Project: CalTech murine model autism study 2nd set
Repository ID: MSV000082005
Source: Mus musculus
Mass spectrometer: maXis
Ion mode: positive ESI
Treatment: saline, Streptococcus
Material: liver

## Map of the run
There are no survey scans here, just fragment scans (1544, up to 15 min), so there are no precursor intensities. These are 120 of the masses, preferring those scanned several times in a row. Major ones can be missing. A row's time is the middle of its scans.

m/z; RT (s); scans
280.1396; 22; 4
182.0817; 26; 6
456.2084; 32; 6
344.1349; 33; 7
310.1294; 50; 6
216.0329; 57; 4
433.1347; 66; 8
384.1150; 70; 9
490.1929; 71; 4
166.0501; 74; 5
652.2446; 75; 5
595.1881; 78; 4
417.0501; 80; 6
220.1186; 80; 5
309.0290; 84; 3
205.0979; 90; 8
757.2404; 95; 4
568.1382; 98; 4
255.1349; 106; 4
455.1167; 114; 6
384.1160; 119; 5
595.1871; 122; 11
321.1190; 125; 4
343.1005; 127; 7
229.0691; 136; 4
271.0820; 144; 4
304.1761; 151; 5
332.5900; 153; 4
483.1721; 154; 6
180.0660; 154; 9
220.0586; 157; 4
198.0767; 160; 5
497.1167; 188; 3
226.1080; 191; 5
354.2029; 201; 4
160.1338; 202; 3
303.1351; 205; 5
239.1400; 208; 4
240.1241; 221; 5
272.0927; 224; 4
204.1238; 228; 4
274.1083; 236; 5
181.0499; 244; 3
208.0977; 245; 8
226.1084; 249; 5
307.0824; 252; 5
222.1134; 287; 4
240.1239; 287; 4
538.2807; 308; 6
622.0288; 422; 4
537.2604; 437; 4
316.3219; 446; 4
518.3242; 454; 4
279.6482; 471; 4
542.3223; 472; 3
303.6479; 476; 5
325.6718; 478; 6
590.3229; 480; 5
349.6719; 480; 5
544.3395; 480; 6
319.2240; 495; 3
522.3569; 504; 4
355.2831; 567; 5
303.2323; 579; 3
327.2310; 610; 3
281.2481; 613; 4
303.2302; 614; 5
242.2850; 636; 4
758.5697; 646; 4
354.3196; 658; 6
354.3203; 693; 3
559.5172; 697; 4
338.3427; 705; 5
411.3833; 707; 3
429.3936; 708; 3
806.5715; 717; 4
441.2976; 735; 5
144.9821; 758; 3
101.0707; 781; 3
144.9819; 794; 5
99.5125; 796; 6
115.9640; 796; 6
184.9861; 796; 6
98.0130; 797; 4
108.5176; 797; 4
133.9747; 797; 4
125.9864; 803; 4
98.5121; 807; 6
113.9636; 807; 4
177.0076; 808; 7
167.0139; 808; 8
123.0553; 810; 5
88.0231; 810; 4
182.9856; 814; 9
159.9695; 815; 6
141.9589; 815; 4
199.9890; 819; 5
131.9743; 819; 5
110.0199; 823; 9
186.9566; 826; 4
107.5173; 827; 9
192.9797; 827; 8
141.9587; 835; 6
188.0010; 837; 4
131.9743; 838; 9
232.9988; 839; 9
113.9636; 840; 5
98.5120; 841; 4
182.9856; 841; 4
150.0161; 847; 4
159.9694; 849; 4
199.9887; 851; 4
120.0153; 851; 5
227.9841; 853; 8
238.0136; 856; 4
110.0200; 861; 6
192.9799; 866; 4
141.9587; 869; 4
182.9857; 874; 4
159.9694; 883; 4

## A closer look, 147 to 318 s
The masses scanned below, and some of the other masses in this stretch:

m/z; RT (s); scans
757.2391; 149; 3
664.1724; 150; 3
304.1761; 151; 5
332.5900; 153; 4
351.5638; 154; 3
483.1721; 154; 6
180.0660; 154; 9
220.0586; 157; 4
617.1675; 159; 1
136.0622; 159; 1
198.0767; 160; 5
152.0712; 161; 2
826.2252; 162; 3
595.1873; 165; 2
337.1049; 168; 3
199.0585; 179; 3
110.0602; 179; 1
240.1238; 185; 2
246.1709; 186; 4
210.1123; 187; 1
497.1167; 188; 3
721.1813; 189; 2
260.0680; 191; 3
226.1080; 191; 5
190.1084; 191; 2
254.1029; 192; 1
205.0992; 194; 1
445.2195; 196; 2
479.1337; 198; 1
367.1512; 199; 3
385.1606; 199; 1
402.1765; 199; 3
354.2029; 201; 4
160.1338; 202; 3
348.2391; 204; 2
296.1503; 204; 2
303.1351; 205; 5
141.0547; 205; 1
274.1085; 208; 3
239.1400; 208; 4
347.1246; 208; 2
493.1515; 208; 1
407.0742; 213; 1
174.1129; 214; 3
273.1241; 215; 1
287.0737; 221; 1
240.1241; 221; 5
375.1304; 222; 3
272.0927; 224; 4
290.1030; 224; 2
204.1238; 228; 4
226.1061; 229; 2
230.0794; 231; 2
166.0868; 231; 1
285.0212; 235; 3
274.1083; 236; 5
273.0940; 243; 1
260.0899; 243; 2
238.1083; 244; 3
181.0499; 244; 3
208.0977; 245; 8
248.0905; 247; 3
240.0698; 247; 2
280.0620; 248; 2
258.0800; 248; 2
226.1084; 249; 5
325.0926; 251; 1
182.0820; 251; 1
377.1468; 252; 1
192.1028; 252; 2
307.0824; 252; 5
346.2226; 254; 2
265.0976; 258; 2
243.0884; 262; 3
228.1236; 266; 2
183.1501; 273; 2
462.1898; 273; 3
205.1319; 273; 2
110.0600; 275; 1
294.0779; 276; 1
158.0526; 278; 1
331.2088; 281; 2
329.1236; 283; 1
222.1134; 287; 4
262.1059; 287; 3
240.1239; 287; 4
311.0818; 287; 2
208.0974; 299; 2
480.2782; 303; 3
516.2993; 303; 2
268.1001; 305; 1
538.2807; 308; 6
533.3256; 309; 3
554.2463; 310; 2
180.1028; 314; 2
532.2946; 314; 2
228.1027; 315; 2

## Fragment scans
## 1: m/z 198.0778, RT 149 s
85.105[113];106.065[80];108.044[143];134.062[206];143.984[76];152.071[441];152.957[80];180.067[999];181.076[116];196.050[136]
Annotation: Best ion formula, uncertain: C9H12NO4+. This ion alone may not settle the call. Estimated probability 0.76.
Annotated peaks:
- 106.065 C7H8N+ (loss of C2H4O4)
- 108.044 C6H6NO+ (loss of C3H6O3)
- 152.071 C8H10NO2+ (loss of CH2O2)
- 180.067 C9H10NO3+ (loss of H2O)

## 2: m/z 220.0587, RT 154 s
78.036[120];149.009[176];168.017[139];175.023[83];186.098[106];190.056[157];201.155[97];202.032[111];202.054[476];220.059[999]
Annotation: Best ion formula, uncertain: C9H11NNaO4+. This scan alone may not settle the call.

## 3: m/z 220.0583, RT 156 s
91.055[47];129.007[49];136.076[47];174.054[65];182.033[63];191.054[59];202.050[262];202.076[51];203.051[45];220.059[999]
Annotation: Best ion formula, uncertain: C9H11NNaO4+.

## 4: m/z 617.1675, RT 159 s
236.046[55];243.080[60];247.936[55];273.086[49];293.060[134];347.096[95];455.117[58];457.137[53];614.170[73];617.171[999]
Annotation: Best ion formula, uncertain: C24H34NaO17+. Estimated probability 0.58.
Annotated peaks:
- 455.117 C18H24NaO12+
- 617.171 C24H34NaO17+ precursor

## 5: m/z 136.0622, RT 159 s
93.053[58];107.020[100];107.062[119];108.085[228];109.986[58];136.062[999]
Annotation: Best ion formula, uncertain: C5H6N5+.

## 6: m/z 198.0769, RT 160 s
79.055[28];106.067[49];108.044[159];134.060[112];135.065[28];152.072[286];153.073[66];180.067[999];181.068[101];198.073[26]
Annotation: Ion C9H12NO4+, likely [M+H]+ of C9H11NO4; structure open. Estimated probability 0.96.
Annotated peaks:
- 106.067 C7H8N+ (loss of C2H4O4)
- 108.044 C6H6NO+ (loss of C3H6O3)
- 134.060 C8H8NO+ (loss of CH2O2 + H2O)
- 152.072 C8H10NO2+ (loss of CH2O2)
- 180.067 C9H10NO3+ (loss of H2O)
Possible structures for C9H11NO4 [M+H]+ (probability):
- 0.07 2-[2-formyl-5-(hydroxymethyl)pyrrol-1-yl]propanoic acid, CC(C(=O)O)n1c(C=O)ccc1CO (in silico)
- 0.04 alapyridaine, CC(C(=O)[O-])[n+]1cc(O)ccc1CO
- 0.89 none of these

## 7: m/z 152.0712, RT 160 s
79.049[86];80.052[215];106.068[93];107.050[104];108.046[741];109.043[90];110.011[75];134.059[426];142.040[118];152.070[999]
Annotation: The ion is C8H10NO2+. This scan alone may not settle the call.

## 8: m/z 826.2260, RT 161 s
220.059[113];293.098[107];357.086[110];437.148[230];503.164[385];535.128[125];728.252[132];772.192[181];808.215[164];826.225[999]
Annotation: Mass differences fit H2O to 808.215, 3 H2O to 772.192, H3PO4 to 728.252. No formula scored well. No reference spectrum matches.

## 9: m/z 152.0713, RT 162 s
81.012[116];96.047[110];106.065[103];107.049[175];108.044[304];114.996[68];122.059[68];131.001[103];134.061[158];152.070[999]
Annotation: The ion is C8H10NO2+. Estimated probability 0.99.
Annotated peaks:
- 106.065 C7H8N+ (loss of CH2O2)
- 107.049 C7H7O+ (loss of CH3NO)
- 108.044 C6H6NO+ (loss of C2H4O)
- 122.059 C7H8NO+ (loss of CH2O)
- 134.061 C8H8NO+ (loss of H2O)
- 152.070 C8H10NO2+ precursor

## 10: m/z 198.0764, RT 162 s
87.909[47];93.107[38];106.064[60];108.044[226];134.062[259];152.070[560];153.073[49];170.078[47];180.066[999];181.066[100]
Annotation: Best ion formula, uncertain: C9H12NO4+. This ion alone may not settle the call. Estimated probability 0.87.
Annotated peaks:
- 106.064 C7H8N+ (loss of C2H4O4)
- 108.044 C6H6NO+ (loss of C3H6O3)
- 152.070 C8H10NO2+ (loss of CH2O2)
- 180.066 C9H10NO3+ (loss of H2O)

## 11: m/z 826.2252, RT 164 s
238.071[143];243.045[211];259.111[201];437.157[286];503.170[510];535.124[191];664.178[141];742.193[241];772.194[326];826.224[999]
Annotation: Mass differences fit 3 H2O to 772.194. No formula scored well. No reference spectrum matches.

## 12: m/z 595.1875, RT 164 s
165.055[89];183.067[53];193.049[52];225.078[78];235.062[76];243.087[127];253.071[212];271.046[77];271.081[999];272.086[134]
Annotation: Best ion formula, uncertain: C24H35O17+. Estimated probability 0.69.
Annotated peaks:
- 165.055 C9H9O3+
- 193.049 C10H9O4+
- 225.078 C11H13O5+
- 243.087 C11H15O6+
- 253.071 C12H13O6+
- 271.046 C11H11O8+
- 271.081 C12H15O7+

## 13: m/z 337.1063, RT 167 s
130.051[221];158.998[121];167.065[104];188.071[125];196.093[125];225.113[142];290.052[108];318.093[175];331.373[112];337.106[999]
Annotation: Best ion formula, uncertain: C18H18NaO5+. This ion alone may not settle the call. Some main peaks are unassigned, so the spectrum may be mixed.

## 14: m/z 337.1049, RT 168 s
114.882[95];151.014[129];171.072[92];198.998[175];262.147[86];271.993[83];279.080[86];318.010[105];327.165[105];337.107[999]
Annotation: The ion is C18H18NaO5+. This ion alone may not settle the call.

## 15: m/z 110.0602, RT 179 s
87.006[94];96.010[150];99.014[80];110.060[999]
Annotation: Best ion formula, uncertain: C6H8NO+.

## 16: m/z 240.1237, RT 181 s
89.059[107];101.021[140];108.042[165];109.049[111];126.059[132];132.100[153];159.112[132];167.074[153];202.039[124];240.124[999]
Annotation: Best ion formula, uncertain: C12H18NO4+. This spectrum alone may not be enough to confirm it.

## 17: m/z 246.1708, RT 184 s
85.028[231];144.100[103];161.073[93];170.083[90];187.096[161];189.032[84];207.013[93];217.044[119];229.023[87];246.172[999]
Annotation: Best ion formula, uncertain: C12H24NO4+.

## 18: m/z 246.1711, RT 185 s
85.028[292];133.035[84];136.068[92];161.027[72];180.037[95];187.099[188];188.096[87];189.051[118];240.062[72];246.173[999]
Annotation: Best ion formula, uncertain: C12H24NO4+.

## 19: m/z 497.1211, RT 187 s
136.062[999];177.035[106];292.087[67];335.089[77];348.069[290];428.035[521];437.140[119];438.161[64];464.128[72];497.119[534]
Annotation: Best ion formula, uncertain: C18H22N6O9P+. This scan alone may not settle the call. Estimated probability 0.64.
Annotated peaks:
- 136.062 C5H6N5+
- 497.119 C18H22N6O9P+ precursor
Possible structures for C18H21N6O9P [M+H]+ (probability):
- 0.26 2-Amino-3-hydroxy-4-methylbenzoyl-AMP, Cc1ccc(C(=O)OP(=O)(O)OCC2OC(n3cnc4c(N)ncnc43)C(O)C2O)c(N)c1O
- 0.04 Cc1ncc(COP(=O)(O)OC2C(CO)OC(n3cnc4c(N)ncnc43)C2O)c(C=O)c1O
- 0.70 none of these

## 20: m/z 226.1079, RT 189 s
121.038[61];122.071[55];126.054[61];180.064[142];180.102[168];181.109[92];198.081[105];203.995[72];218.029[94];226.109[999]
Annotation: Ion C11H16NO4+, likely [M+H]+ of C11H15NO4; structure open.

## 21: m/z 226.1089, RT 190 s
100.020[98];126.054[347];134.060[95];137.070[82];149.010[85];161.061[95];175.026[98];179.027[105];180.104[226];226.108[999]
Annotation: The ion is C11H16NO4+. This scan alone may not settle the call.

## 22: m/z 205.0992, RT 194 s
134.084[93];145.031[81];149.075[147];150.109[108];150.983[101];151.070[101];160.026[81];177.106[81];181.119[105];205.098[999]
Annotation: Best ion formula, uncertain: C11H13N2O2+. This scan alone may not settle the call.

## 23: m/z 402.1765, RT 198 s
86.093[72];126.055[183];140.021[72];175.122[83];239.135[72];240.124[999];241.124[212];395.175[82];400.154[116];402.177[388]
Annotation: Best ion formula, uncertain: C18H28NO9+. Estimated probability 0.65.
Annotated peaks:
- 126.055 C6H8NO2+
- 240.124 C12H18NO4+
- 402.177 C18H28NO9+ precursor

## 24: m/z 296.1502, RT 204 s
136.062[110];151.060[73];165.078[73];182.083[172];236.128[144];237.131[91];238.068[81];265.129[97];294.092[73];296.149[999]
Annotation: Best ion formula, uncertain: C15H22NO5+.

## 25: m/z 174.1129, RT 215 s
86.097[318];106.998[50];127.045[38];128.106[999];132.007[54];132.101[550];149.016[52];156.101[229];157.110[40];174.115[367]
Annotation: [M+H]+, C8H15NO3, CC(=O)NC(CC(C)C)C(=O)O, N-acetyl-l-leucine [level 2] Isomers are not excluded. Class: Organic acids and derivatives > Carboxylic acids and derivatives.
Annotated peaks:
- 86.097 C5H12N+ (loss of C3H4O3)
- 128.106 C7H14NO+ (loss of CH2O2)
- 132.101 C6H14NO2+ (loss of C2H2O)
- 156.101 C8H14NO2+ (loss of H2O)
- 174.115 C8H16NO3+ precursor

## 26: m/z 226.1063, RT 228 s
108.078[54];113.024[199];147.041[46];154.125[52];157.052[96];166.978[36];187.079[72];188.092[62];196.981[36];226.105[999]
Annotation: [M+Na]+ of C9H17NO4; a weak lead is 3-hydroxypropionyl leucine, CC(C)CC(NC(=O)CCO)C(=O)O or something close to it. Estimated probability 0.59. Class: Carboxylic acids and derivatives. This ion alone may not settle the call.
Annotated peaks:
- 108.078 C5H11NNa+
- 113.024 C5H5O3+
- 188.092 C8H14NO4+ (loss of CH3Na)
- 226.105 C9H17NNaO4+ precursor

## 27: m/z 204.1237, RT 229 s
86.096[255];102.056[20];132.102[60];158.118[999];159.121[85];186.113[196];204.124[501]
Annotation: Appears at about the same time as scan 26, and together they fit one molecule, C9H17NO4, as [M+Na]+ there and [M+H]+ here. So this ion is probably C9H18NO4+.
Annotated peaks:
- 86.096 C5H12N+
- 132.102 C6H14NO2+ (loss of C3H4O2)
- 158.118 C8H16NO2+ (loss of CH2O2)
- 186.113 C9H16NO3+ (loss of H2O)
- 204.124 C9H18NO4+ precursor

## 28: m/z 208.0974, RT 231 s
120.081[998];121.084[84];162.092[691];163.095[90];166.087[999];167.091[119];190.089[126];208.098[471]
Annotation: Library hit: N-acetylphenylalanine; C11H13NO3; [M+H]+; CC(=O)NC(Cc1ccccc1)C(=O)O. Compound class: Organic acids and derivatives > Carboxylic acids and derivatives.
Annotated peaks:
- 120.081 C8H10N+ phenylalanine immonium
- 162.092 C10H12NO+ (loss of CH2O2)
- 166.087 C9H12NO2+ (loss of C2H2O)
- 208.098 C11H14NO3+ precursor

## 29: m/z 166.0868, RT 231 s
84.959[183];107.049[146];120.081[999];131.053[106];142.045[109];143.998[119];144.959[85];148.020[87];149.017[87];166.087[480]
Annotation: The ion is C9H12NO2+. Possibly formed in the source. Estimated probability 1.00.
Annotated peaks:
- 107.049 C7H7O+ (loss of C2H5NO)
- 120.081 C8H10N+ (loss of CH2O2)
- 166.087 C9H12NO2+ precursor

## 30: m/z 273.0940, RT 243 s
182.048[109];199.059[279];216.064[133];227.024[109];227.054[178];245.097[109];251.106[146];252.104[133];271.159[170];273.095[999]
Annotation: No formula scored well. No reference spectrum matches.

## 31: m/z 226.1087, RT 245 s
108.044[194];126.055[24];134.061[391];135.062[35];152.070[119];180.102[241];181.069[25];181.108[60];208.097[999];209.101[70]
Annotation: Ion C11H16NO4+, likely [M+H]+ of C11H15NO4; structure open. Estimated probability 0.97.
Annotated peaks:
- 108.044 C6H6NO+
- 134.061 C8H8NO+ (loss of C3H8O3)
- 152.070 C8H10NO2+ (loss of C3H6O2)
- 180.102 C10H14NO2+ (loss of CH2O2)
- 208.097 C11H14NO3+ (loss of H2O)
Possible structures for C11H15NO4 [M+H]+ (probability):
- 0.15 CCOC(=O)C(C)n1c(C=O)ccc1CO (in silico)
- 0.85 none of these

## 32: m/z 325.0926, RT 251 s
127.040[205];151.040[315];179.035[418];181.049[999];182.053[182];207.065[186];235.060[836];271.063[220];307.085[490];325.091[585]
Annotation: The ion is C15H17O8+. Estimated probability 0.92.
Annotated peaks:
- 127.040 C6H7O3+
- 151.040 C8H7O3+
- 179.035 C9H7O4+
- 181.049 C9H9O4+
- 207.065 C11H11O4+
- 235.060 C12H11O5+ (loss of C3H6O3)
- 325.091 C15H17O8+ precursor

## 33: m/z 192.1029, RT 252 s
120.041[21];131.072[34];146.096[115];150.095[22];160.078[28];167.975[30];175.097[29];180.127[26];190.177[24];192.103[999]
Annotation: The ion is C11H14NO2+.

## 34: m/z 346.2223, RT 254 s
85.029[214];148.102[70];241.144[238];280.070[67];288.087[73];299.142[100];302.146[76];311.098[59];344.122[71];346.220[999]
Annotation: By mass alone: 85.029 C4H5O2+. No formula scored well. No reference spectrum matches.

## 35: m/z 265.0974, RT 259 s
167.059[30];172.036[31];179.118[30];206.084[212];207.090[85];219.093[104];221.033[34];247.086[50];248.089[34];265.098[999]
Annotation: Ion C16H13N2O2+, likely [M+H]+ of C16H12N2O2; structure open. Estimated probability 0.90.
Annotated peaks:
- 206.084 C14H10N2+•
- 207.090 C14H11N2+ (loss of C2H2O2)
- 219.093 C15H11N2+ (loss of CH2O2)
- 247.086 C16H11N2O+ (loss of H2O)
- 265.098 C16H13N2O2+ precursor
Possible structures for C16H12N2O2 [M+H]+ (probability):
- 0.49 Perlolyrine, OCc1ccc(-c2nccc3c2[nH]c2ccccc23)o1
- 0.12 OCc1ccc(-c2nccc3[nH]c4ccccc4c23)o1
- 0.07 [2-(9H-pyrido[3,4-b]indol-1-yl)furan-3-yl]methanol, OCc1ccoc1-c1nccc2c1[nH]c1ccccc12
- 0.32 none of these

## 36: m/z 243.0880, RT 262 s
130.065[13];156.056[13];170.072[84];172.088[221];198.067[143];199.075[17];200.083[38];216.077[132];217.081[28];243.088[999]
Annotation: Level 3: C12H10N4O2 | [M+H]+ | lumichrome or isomer | Cc1cc2nc3[nH]c(=O)[nH]c(=O)c3nc2cc1C. (Organoheterocyclic compounds > Pteridines and derivatives).
Annotated peaks:
- 130.065 C9H8N+
- 170.072 C10H8N3+ (loss of C2H3NO2)
- 172.088 C10H10N3+ (loss of C2HNO2)
- 198.067 C11H8N3O+ (loss of CH3NO)
- 200.083 C11H10N3O+ (loss of HNCO)
- 216.077 C11H10N3O2+ (loss of HCN)
- 243.088 C12H11N4O2+ precursor

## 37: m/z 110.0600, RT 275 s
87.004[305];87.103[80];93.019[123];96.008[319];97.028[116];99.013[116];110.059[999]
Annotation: Best ion formula, uncertain: C6H8NO+.

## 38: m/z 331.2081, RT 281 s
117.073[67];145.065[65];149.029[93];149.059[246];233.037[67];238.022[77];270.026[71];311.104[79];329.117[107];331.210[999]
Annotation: No formula scored well. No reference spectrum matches.

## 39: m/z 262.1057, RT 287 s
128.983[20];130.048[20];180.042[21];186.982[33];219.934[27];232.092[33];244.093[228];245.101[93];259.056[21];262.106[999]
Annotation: The ion is C12H17NNaO4+. This ion alone may not settle the call. Estimated probability 0.96.
Annotated peaks:
- 130.048 C3H9NNaO3+
- 244.093 C12H15NNaO3+ (loss of H2O)
- 245.101 C12H16NNaO3+•
- 262.106 C12H17NNaO4+ precursor

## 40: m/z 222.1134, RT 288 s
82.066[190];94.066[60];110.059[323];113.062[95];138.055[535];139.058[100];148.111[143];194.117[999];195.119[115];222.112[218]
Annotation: The ion is C12H16NO3+. Estimated probability 1.00.
Annotated peaks:
- 82.066 C5H8N+
- 94.066 C6H8N+
- 110.059 C6H8NO+
- 138.055 C7H8NO2+ (loss of C5H8O)
- 194.117 C11H16NO2+ (loss of CO)
- 222.112 C12H16NO3+ precursor

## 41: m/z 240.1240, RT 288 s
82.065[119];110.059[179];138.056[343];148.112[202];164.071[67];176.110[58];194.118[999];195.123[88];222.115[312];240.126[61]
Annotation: Ion C12H18NO4+, likely [M+H]+ of C12H17NO4; structure open. Estimated probability 0.96.
Annotated peaks:
- 82.065 C5H8N+
- 110.059 C6H8NO+
- 138.056 C7H8NO2+
- 148.112 C10H14N+ (loss of C2H4O4)
- 164.071 C9H10NO2+ (loss of C3H8O2)
- 194.118 C11H16NO2+ (loss of CH2O2)
- 240.126 C12H18NO4+ precursor

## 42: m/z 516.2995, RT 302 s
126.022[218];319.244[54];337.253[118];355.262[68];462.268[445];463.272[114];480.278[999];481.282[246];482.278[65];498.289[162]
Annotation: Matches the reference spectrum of taurohyocholic acid. Formula C26H45NO7S, ion [M+H]+, structure CC(CCC(=O)NCCS(=O)(=O)O)C1CCC2C3C(O)C(O)C4CC(O)CCC4(C)C3CCC12C. Isomers are not excluded. (Lipids and lipid-like molecules > Steroids and steroid derivatives).
Annotated peaks:
- 126.022 C2H8NO3S+
- 337.253 C24H33O+
- 355.262 C24H35O2+
- 462.268 C26H40NO4S+ (loss of 3 H2O)
- 480.278 C26H42NO5S+ (loss of 2 H2O)
- 498.289 C26H44NO6S+ (loss of H2O)

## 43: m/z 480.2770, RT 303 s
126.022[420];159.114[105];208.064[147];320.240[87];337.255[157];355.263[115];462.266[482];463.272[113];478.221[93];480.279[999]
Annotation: Elutes with scan 42, and the two masses fit one molecule, C26H45NO7S, as [M+H]+ there and [M+H-2H2O]+ here. That would make the ion C26H42NO5S+.
Annotated peaks:
- 126.022 C2H8NO3S+
- 208.064 C7H14NO4S+
- 355.263 C24H35O2+
- 462.266 C26H40NO4S+ (loss of H2O)
- 480.279 C26H42NO5S+ precursor

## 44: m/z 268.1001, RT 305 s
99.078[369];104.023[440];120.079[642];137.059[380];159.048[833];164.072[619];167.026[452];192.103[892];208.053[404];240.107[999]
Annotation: Candidate ion formulas, none certain: C13H18NO3S+ 0.32. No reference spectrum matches.

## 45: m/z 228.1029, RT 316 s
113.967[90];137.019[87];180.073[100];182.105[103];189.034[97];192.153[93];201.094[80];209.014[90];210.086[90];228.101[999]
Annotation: The ion is C14H14NO2+. This scan alone may not settle the call.

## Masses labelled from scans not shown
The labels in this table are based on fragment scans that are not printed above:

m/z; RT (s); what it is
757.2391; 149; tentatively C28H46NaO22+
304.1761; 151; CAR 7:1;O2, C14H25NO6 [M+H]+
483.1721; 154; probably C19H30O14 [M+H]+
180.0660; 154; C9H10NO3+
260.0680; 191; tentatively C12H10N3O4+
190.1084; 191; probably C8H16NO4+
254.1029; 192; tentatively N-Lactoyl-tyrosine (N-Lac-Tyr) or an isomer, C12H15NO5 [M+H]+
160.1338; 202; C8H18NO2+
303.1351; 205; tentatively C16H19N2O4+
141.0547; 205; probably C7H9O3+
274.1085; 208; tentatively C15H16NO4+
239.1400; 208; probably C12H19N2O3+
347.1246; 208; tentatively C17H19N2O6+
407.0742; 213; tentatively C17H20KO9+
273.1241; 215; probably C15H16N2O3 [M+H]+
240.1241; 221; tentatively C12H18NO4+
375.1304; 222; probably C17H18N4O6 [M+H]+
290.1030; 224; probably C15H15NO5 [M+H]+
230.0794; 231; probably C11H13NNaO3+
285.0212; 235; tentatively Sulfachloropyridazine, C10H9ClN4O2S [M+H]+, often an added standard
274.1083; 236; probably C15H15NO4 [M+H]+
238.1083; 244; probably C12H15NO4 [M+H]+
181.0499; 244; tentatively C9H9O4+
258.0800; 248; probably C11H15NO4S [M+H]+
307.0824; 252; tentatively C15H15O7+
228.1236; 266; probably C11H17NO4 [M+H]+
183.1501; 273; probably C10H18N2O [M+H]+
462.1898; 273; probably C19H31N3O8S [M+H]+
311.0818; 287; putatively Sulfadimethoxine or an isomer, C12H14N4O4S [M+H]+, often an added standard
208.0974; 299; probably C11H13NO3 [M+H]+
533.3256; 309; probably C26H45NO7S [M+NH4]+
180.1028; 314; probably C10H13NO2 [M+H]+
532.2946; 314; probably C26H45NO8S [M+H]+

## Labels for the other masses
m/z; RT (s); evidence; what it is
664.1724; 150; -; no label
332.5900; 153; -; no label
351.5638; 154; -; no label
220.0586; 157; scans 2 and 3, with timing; probably [M+Na]+ of the molecule that gives 198.0767 (C9H11NO4)
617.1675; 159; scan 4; tentatively C24H34NaO17+
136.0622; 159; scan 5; tentatively C5H6N5+
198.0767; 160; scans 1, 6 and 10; probably C9H11NO4 [M+H]+
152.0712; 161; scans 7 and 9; probably C8H10NO2+
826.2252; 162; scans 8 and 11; no label
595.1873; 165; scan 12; tentatively C24H35O17+
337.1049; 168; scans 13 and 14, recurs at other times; tentatively C18H18NaO5+ (the spectrum may be mixed) (perhaps background, or a peak's tail)
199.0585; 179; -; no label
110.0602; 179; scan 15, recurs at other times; tentatively C6H8NO+ (perhaps background, or a peak's tail)
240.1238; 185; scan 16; tentatively C12H18NO4+
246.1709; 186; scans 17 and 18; tentatively C12H24NO4+
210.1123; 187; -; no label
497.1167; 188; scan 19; tentatively C18H22N6O9P+
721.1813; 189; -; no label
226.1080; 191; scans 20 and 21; probably C11H15NO4 [M+H]+
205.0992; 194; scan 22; tentatively C11H13N2O2+
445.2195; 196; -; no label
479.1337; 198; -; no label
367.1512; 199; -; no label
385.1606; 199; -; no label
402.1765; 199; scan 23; tentatively C18H28NO9+
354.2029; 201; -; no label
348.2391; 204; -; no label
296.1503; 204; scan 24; tentatively C15H22NO5+
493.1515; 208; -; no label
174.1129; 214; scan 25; putatively N-acetyl-l-leucine or an isomer, C8H15NO3 [M+H]+
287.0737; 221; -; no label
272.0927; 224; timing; probably [M+H-H2O]+ of the molecule that gives 290.1030 (C15H15NO5)
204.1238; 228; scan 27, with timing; probably [M+H]+ of the molecule that gives 226.1061 (tentatively 3-hydroxypropionyl leucine or an isomer)
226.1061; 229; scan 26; tentatively 3-hydroxypropionyl leucine or an isomer, C9H17NO4 [M+Na]+
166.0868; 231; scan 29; C9H12NO2+
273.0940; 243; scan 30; no label
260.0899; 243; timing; probably [M+Na]+ of the molecule that gives 238.1083 (C12H15NO4)
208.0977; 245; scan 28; putatively N-acetylphenylalanine, C11H13NO3 [M+H]+
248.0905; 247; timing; probably [M+Na]+ of the molecule that gives 226.1084 (C11H15NO4)
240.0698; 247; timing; probably [M+H-H2O]+ of the molecule that gives 258.0800 (C11H15NO4S)
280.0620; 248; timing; probably [M+Na]+ of the molecule that gives 258.0800 (C11H15NO4S)
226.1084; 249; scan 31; probably C11H15NO4 [M+H]+
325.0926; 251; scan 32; C15H17O8+
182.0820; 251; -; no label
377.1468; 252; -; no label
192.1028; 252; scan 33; probably C11H14NO2+
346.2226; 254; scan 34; no label
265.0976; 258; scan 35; probably C16H12N2O2 [M+H]+
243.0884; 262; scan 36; tentatively lumichrome or an isomer, C12H10N4O2 [M+H]+
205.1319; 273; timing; probably [M+Na]+ of the molecule that gives 183.1501 (C10H18N2O)
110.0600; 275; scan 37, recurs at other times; tentatively C6H8NO+ (perhaps background, or a peak's tail)
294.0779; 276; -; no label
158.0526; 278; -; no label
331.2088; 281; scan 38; no label
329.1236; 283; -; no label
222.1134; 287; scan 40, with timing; probably [M+H-H2O]+ of the molecule that gives 240.1239 (C12H17NO4)
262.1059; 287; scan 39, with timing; probably [M+Na]+ of the molecule that gives 240.1239 (C12H17NO4)
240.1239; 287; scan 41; probably C12H17NO4 [M+H]+
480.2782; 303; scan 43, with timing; probably [M+H-2H2O]+ of the molecule that gives 516.2993 (putatively taurohyocholic acid)
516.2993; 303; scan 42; putatively taurohyocholic acid, C26H45NO7S [M+H]+
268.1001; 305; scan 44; no label
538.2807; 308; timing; probably [M+Na]+ of the molecule that gives 516.2993 (putatively taurohyocholic acid)
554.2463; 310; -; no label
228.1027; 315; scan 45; probably C14H14NO2+

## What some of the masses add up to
- At 160 s, 2 masses probably come from one molecule, C9H11NO4: 198.0767 [M+H]+ and 220.0586 [M+Na]+.
- At 224 s, 2 masses probably come from one molecule, C15H15NO5: 290.1030 [M+H]+ and 272.0927 [M+H-H2O]+.
- At 229 s, 2 masses probably come from one molecule, tentatively 3-hydroxypropionyl leucine or an isomer (C9H17NO4): 226.1061 [M+Na]+ and 204.1238 [M+H]+.
- At 244 s, 2 masses probably come from one molecule, C12H15NO4: 238.1083 [M+H]+ and 260.0899 [M+Na]+.
- At 248 s, 3 masses probably come from one molecule, C11H15NO4S: 258.0800 [M+H]+, 280.0620 [M+Na]+ and 240.0698 [M+H-H2O]+.
- At 249 s, 2 masses probably come from one molecule, C11H15NO4: 226.1084 [M+H]+ and 248.0905 [M+Na]+.
- At 273 s, 2 masses probably come from one molecule, C10H18N2O: 183.1501 [M+H]+ and 205.1319 [M+Na]+.
- At 287 s, 3 masses probably come from one molecule, C12H17NO4: 240.1239 [M+H]+, 262.1059 [M+Na]+ and 222.1134 [M+H-H2O]+.
- At 303 s, 3 masses probably come from one molecule, putatively taurohyocholic acid (C26H45NO7S): 516.2993 [M+H]+, 538.2807 [M+Na]+ and 480.2782 [M+H-2H2O]+.